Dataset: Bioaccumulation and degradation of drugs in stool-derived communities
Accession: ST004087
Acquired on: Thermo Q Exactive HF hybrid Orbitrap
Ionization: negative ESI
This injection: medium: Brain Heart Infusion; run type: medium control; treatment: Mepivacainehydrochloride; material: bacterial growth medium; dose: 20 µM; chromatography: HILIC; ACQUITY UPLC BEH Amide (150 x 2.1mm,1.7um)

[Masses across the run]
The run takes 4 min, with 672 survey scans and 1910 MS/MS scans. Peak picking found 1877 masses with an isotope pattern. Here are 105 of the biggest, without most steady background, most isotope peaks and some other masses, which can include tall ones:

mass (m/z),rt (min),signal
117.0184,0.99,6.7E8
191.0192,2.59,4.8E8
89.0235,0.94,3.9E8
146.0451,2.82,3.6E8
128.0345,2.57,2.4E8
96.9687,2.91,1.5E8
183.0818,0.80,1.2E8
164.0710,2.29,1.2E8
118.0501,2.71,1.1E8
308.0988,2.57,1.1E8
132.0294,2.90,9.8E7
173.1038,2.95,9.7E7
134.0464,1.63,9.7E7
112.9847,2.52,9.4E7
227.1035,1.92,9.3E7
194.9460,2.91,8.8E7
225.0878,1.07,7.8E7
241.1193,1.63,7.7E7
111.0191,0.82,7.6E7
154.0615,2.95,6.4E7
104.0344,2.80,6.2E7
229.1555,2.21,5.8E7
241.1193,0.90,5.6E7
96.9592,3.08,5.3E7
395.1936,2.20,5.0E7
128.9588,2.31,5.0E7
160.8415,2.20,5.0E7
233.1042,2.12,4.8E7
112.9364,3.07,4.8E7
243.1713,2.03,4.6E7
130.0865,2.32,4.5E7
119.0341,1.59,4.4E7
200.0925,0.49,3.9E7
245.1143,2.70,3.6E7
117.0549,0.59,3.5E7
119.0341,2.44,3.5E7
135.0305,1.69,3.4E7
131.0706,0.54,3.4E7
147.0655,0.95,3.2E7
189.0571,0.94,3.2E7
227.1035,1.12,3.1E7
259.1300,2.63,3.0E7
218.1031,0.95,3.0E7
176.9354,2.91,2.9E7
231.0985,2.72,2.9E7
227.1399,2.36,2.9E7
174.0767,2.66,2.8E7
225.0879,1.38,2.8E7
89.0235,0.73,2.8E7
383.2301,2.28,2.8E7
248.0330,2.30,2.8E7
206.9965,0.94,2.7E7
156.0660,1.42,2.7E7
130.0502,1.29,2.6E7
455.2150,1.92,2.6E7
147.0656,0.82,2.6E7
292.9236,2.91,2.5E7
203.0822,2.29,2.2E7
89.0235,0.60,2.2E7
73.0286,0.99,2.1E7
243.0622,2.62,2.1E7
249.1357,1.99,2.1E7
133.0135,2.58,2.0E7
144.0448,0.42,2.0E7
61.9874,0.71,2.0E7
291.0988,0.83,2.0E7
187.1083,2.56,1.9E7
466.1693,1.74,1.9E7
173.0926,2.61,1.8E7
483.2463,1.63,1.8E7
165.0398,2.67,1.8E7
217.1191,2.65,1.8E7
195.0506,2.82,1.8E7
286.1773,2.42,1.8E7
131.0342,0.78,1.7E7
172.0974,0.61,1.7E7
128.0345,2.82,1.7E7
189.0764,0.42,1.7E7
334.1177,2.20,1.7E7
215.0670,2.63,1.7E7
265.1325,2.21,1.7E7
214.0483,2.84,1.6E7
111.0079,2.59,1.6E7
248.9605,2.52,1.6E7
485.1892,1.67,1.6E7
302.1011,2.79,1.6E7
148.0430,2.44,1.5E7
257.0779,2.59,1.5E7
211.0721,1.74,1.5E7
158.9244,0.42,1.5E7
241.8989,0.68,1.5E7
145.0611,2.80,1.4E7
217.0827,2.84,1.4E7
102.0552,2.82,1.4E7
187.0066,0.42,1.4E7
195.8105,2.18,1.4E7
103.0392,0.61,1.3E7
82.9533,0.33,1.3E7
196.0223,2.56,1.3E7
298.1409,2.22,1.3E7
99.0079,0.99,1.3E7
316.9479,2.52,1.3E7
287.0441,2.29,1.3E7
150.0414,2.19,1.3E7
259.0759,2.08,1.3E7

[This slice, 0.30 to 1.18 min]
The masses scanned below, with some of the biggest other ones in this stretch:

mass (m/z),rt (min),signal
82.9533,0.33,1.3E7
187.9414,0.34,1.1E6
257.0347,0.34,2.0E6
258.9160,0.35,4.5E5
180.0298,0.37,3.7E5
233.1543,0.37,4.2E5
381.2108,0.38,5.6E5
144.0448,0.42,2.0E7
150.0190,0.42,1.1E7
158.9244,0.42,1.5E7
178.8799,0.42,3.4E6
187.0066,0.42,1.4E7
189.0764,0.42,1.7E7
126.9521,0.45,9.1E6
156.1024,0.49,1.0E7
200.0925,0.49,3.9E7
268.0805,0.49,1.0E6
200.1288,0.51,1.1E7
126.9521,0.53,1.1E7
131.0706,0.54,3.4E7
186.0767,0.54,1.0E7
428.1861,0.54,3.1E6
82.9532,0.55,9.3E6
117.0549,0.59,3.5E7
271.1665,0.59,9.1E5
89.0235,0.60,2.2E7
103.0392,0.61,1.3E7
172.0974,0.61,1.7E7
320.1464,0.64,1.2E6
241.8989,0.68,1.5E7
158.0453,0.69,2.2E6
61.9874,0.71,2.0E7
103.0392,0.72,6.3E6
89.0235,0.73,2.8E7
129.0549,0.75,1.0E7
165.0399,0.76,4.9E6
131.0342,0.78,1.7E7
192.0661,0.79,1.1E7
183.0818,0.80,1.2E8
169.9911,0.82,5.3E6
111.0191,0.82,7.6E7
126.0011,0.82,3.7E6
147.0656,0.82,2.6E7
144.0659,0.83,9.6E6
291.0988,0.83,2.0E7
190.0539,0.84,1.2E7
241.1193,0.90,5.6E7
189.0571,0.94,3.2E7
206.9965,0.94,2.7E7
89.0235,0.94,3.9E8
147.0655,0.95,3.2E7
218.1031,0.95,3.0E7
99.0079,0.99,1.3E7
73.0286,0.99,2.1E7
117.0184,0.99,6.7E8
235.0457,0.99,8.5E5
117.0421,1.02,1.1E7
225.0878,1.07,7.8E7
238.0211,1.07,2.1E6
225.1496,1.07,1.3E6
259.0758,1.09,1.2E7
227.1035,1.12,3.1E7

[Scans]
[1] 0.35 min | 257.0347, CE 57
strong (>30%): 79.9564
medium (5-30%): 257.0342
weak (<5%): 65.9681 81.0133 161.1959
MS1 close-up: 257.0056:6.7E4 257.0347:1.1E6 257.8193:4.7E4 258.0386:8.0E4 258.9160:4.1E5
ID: Reads as inorganic or metal-containing ion.

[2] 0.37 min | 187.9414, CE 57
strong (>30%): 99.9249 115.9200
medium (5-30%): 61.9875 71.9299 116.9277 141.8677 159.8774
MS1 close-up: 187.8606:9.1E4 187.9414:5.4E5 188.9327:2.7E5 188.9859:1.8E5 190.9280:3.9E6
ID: Reads as inorganic or metal-containing ion.

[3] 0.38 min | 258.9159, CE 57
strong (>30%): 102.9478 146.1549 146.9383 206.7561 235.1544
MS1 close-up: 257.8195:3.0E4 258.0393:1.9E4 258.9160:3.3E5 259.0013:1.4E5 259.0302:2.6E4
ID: Reads as inorganic or metal-containing ion.

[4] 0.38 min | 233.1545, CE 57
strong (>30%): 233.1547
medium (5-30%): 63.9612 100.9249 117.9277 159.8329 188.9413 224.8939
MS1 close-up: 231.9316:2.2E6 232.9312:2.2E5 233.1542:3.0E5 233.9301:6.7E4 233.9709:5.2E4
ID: Reads as inorganic or metal-containing ion. The spectrum may be mixed.

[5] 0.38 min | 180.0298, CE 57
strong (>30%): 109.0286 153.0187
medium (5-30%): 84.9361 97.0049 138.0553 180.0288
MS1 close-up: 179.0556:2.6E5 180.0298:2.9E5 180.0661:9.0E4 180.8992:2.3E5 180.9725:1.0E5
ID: C8H6NO4-; most likely C8H7NO4 as [M-H]-. No structure assigned.
Peak formulas, by exact mass: 109.0286: C6H5O2- (C2HNO2 lost); 153.0187: C7H5O4- (HCN lost); 180.0288: C8H6NO4- (precursor)

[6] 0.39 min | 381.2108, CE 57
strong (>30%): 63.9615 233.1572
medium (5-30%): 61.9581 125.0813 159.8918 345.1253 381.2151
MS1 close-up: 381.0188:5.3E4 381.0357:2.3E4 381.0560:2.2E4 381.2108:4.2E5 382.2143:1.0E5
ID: Formula candidates: C21H33O4S-, score 0.12. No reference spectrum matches.

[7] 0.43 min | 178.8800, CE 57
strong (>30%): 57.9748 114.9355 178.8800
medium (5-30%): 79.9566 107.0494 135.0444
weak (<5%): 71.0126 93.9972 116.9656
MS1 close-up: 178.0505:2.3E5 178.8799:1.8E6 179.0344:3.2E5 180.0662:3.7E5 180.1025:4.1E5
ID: Reads as inorganic or metal-containing ion.

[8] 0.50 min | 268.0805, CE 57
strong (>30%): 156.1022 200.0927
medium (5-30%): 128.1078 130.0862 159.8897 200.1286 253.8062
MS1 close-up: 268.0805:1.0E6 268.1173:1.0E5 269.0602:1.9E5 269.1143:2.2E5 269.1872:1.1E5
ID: Ion formula probably C10H15NNaO6-. This ion alone may not settle the call.
Peak formulas, by exact mass: 128.1078: C7H14NO-; 130.0862: C6H12NO2-; 156.1022: C8H14NO2-; 200.0927: C9H14NO4- (CHNaO2 lost)

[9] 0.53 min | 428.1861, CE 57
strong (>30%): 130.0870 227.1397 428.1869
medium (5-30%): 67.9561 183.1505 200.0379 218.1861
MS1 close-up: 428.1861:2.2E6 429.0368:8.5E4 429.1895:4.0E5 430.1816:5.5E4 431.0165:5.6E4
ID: Formula candidates: C19H30N3O6S-, score 0.26. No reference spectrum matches.

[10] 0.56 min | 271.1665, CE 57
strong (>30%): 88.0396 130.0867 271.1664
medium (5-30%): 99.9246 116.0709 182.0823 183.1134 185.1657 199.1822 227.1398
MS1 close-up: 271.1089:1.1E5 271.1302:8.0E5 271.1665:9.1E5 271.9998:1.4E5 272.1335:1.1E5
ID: Ion formula probably C13H23N2O4-. Likely class: Carboxylic acids and derivatives. The spectrum may be mixed.
Peak formulas, by exact mass: 88.0396: C3H6NO2-; 116.0709: C5H10NO2-; 130.0867: C6H12NO2-; 182.0823: C9H12NO3- (C4H11NO lost); 183.1134: C9H15N2O2- (C4H8O2 lost); 185.1657: C10H21N2O- (C3H2O3 lost); 199.1822: C11H23N2O- (C2O3 lost); 227.1398: C11H19N2O3- (C2H4O lost); 271.1664: C13H23N2O4- (precursor)
Candidates for C13H24N2O4 [M-H]-, with the chance of each: CC(=O)NC(C(=O)NC(CC(C)C)C(=O)O)C(C)C 0.07; CC(=O)NC(CC(C)C)C(=O)NC(C(=O)O)C(C)C 0.05; other 0.88

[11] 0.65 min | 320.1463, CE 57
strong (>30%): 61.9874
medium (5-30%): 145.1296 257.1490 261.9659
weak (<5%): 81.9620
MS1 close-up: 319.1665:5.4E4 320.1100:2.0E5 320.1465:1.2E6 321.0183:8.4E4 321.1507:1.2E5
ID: Formula candidates: C12H22N3O7-, score 0.33; C10H27NO8P-, score 0.12. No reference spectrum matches.

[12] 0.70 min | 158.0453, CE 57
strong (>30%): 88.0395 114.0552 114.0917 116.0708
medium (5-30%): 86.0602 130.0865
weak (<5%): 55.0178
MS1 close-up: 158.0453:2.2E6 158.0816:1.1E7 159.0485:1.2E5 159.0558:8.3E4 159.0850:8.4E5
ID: C6H8NO4-; most likely C6H9NO4 as [M-H]-. No structure assigned. The spectrum may be mixed.
Peak formulas, by exact mass: 55.0178: C3H3O-; 86.0602: C4H8NO- (C2O3 lost); 88.0395: C3H6NO2- (C3H2O2 lost); 114.0552: C5H8NO2- (CO2 lost)
Candidates for C6H9NO4 [M-H]-, with the chance of each: 2-(2-oxopropanoylamino)propanoic acid, CC(=O)C(=O)NC(C)C(=O)O 0.33; other 0.67

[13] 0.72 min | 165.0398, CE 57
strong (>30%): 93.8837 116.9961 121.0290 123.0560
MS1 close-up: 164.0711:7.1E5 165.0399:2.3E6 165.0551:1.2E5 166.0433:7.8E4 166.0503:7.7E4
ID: Ion formula probably C5H9O6-. Much of the strong signal is not assigned to this ion.

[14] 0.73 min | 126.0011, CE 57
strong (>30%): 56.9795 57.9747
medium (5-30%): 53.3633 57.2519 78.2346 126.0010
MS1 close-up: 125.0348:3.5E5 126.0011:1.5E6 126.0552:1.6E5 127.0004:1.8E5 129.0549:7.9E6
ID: C5H4NOS-; most likely C5H5NOS as [M-H]-. No structure assigned.
Peak formulas, by exact mass: 56.9795: C2HS- (C3H3NO lost); 57.9747: CNS- (C4H4O lost); 126.0010: C5H4NOS- (precursor)
Candidates for C5H5NOS [M-H]-, with the chance of each: 2-sulfanyl-1H-pyridin-4-one, O=c1cc[nH]c(S)c1 0.11; 2-Acetylthiazole, CC(=O)c1nccs1 0.04; other 0.85

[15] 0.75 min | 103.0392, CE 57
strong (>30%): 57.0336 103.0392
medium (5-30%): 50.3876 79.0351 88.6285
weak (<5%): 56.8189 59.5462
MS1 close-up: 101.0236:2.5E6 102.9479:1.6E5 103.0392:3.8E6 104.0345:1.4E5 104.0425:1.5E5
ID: Composition C4H7O3-; not identified further. This scan alone may not settle the call.
Peak formulas, by exact mass: 57.0336: C3H5O- (CH2O2 lost); 103.0392: C4H7O3- (precursor)

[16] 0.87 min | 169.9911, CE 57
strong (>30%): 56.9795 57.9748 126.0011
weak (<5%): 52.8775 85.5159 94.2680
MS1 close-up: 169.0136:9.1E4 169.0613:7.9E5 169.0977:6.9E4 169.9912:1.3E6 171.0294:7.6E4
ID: C6H4NO3S-; most likely C6H5NO3S as [M-H]-. No structure assigned.
Peak formulas, by exact mass: 56.9795: C2HS-; 57.9748: CNS-; 126.0011: C5H4NOS- (CO2 lost)
Candidates for C6H5NO3S [M-H]-, with the chance of each: 2-acetyl-1,3-thiazole-4-carboxylic acid, CC(=O)c1nc(C(=O)O)cs1 0.23; 5-acetyl-1,3-thiazole-2-carboxylic acid, CC(=O)c1cnc(C(=O)O)s1 0.04; 2-acetyl-1,3-thiazole-5-carboxylic acid, CC(=O)c1ncc(C(=O)O)s1 0.03; other 0.70

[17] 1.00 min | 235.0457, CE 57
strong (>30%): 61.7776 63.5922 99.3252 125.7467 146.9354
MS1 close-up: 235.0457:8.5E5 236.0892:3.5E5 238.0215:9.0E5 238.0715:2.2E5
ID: Composition C8H11O8-; not identified further. This ion alone may not settle the call. Much of the strong signal is not assigned to this ion.

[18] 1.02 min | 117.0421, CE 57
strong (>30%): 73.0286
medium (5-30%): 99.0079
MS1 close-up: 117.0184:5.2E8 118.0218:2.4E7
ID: Ion formula probably C2H5N4O2-. This scan alone may not settle the call. The spectrum may be mixed.
Candidates for C2H6N4O2 [M-H]-, with the chance of each: Biurea, NC(=O)NNC(N)=O 0.18; other 0.82

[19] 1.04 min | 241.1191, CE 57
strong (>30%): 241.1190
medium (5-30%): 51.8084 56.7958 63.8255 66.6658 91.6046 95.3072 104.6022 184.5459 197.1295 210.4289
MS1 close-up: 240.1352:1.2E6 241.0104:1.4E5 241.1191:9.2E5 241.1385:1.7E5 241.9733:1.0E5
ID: Composition C11H17N2O4-; not identified further. This scan alone may not settle the call.

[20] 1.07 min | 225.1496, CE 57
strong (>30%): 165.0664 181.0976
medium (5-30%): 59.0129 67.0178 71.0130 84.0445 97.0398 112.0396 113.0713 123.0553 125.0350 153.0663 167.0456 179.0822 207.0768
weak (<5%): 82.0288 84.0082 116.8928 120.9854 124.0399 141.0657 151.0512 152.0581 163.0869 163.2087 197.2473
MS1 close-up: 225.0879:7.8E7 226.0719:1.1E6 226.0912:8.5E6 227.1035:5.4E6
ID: No confident formula. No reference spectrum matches. The spectrum may be mixed.

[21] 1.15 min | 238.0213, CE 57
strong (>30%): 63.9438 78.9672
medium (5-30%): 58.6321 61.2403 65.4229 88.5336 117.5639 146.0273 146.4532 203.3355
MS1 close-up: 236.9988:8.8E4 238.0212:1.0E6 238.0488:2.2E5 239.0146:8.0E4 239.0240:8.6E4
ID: C7H12NO4S2-; most likely C7H13NO4S2 as [M-H]-. No structure assigned.
Peak formulas, by exact mass: 78.9672: CH3S2-; 146.0273: C5H8NO2S- (C2H4O2S lost)
Candidates for C7H13NO4S2 [M-H]-, with the chance of each: CSSCC(NC(=O)C(C)O)C(=O)O (in silico) 0.08; CSSCC(NC(C)C(=O)O)C(=O)O (in silico) 0.07; other 0.85

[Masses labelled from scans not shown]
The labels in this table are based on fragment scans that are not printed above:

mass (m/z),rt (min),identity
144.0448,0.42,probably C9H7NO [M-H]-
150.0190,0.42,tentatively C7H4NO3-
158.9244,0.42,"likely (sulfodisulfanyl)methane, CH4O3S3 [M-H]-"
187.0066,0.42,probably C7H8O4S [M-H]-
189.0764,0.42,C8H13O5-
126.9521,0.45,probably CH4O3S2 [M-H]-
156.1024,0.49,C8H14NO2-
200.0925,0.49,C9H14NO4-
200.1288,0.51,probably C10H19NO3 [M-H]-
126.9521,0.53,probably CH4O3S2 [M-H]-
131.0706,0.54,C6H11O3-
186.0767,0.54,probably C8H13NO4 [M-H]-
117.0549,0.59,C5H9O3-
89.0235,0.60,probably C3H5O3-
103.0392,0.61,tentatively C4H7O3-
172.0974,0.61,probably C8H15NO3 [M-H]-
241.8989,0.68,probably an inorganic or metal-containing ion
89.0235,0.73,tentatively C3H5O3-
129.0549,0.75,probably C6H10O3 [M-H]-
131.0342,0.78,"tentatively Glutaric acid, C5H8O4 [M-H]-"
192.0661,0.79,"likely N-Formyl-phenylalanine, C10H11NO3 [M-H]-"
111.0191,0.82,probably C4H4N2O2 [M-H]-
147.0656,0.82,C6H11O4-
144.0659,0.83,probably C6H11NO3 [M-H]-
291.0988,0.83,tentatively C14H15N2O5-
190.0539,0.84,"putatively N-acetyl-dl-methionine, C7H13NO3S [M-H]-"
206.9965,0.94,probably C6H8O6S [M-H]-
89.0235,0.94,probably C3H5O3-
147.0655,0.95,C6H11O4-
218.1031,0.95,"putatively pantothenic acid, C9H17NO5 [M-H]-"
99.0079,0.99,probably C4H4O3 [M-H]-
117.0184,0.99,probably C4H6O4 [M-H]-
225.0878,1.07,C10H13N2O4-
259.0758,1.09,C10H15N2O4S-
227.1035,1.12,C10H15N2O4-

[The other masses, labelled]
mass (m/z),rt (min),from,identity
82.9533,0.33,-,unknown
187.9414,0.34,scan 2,probably an inorganic or metal-containing ion
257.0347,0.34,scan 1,probably an inorganic or metal-containing ion
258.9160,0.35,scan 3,probably an inorganic or metal-containing ion
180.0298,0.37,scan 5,probably C8H7NO4 [M-H]-
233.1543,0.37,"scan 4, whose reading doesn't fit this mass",unknown
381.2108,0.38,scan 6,unknown
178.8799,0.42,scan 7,probably an inorganic or metal-containing ion
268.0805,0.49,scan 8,tentatively C10H15NNaO6-
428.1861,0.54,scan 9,unknown
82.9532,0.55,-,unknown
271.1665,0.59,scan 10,tentatively C13H23N2O4- (the spectrum may be mixed)
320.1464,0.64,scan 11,unknown
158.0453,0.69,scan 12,probably C6H9NO4 [M-H]- (the spectrum may be mixed)
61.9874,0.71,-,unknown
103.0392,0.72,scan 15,probably C4H7O3-
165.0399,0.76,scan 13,tentatively C5H9O6- (the spectrum may be mixed)
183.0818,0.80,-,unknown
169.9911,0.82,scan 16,probably C6H5NO3S [M-H]-
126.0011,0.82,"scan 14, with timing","C5H4NOS-, probably an in-source fragment of the molecule that gives 169.9911 (C6H5NO3S)"
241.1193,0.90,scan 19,probably C11H17N2O4-
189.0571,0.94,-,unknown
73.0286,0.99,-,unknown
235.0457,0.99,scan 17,probably C8H11O8- (the spectrum may be mixed)
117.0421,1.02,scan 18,tentatively C2H5N4O2- (the spectrum may be mixed)
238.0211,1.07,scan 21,probably C7H13NO4S2 [M-H]-
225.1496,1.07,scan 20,unknown

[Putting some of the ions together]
- At 0.82 min, 2 masses probably come from one molecule, C6H5NO3S: 169.9911 [M-H]- and 126.0011 fragment.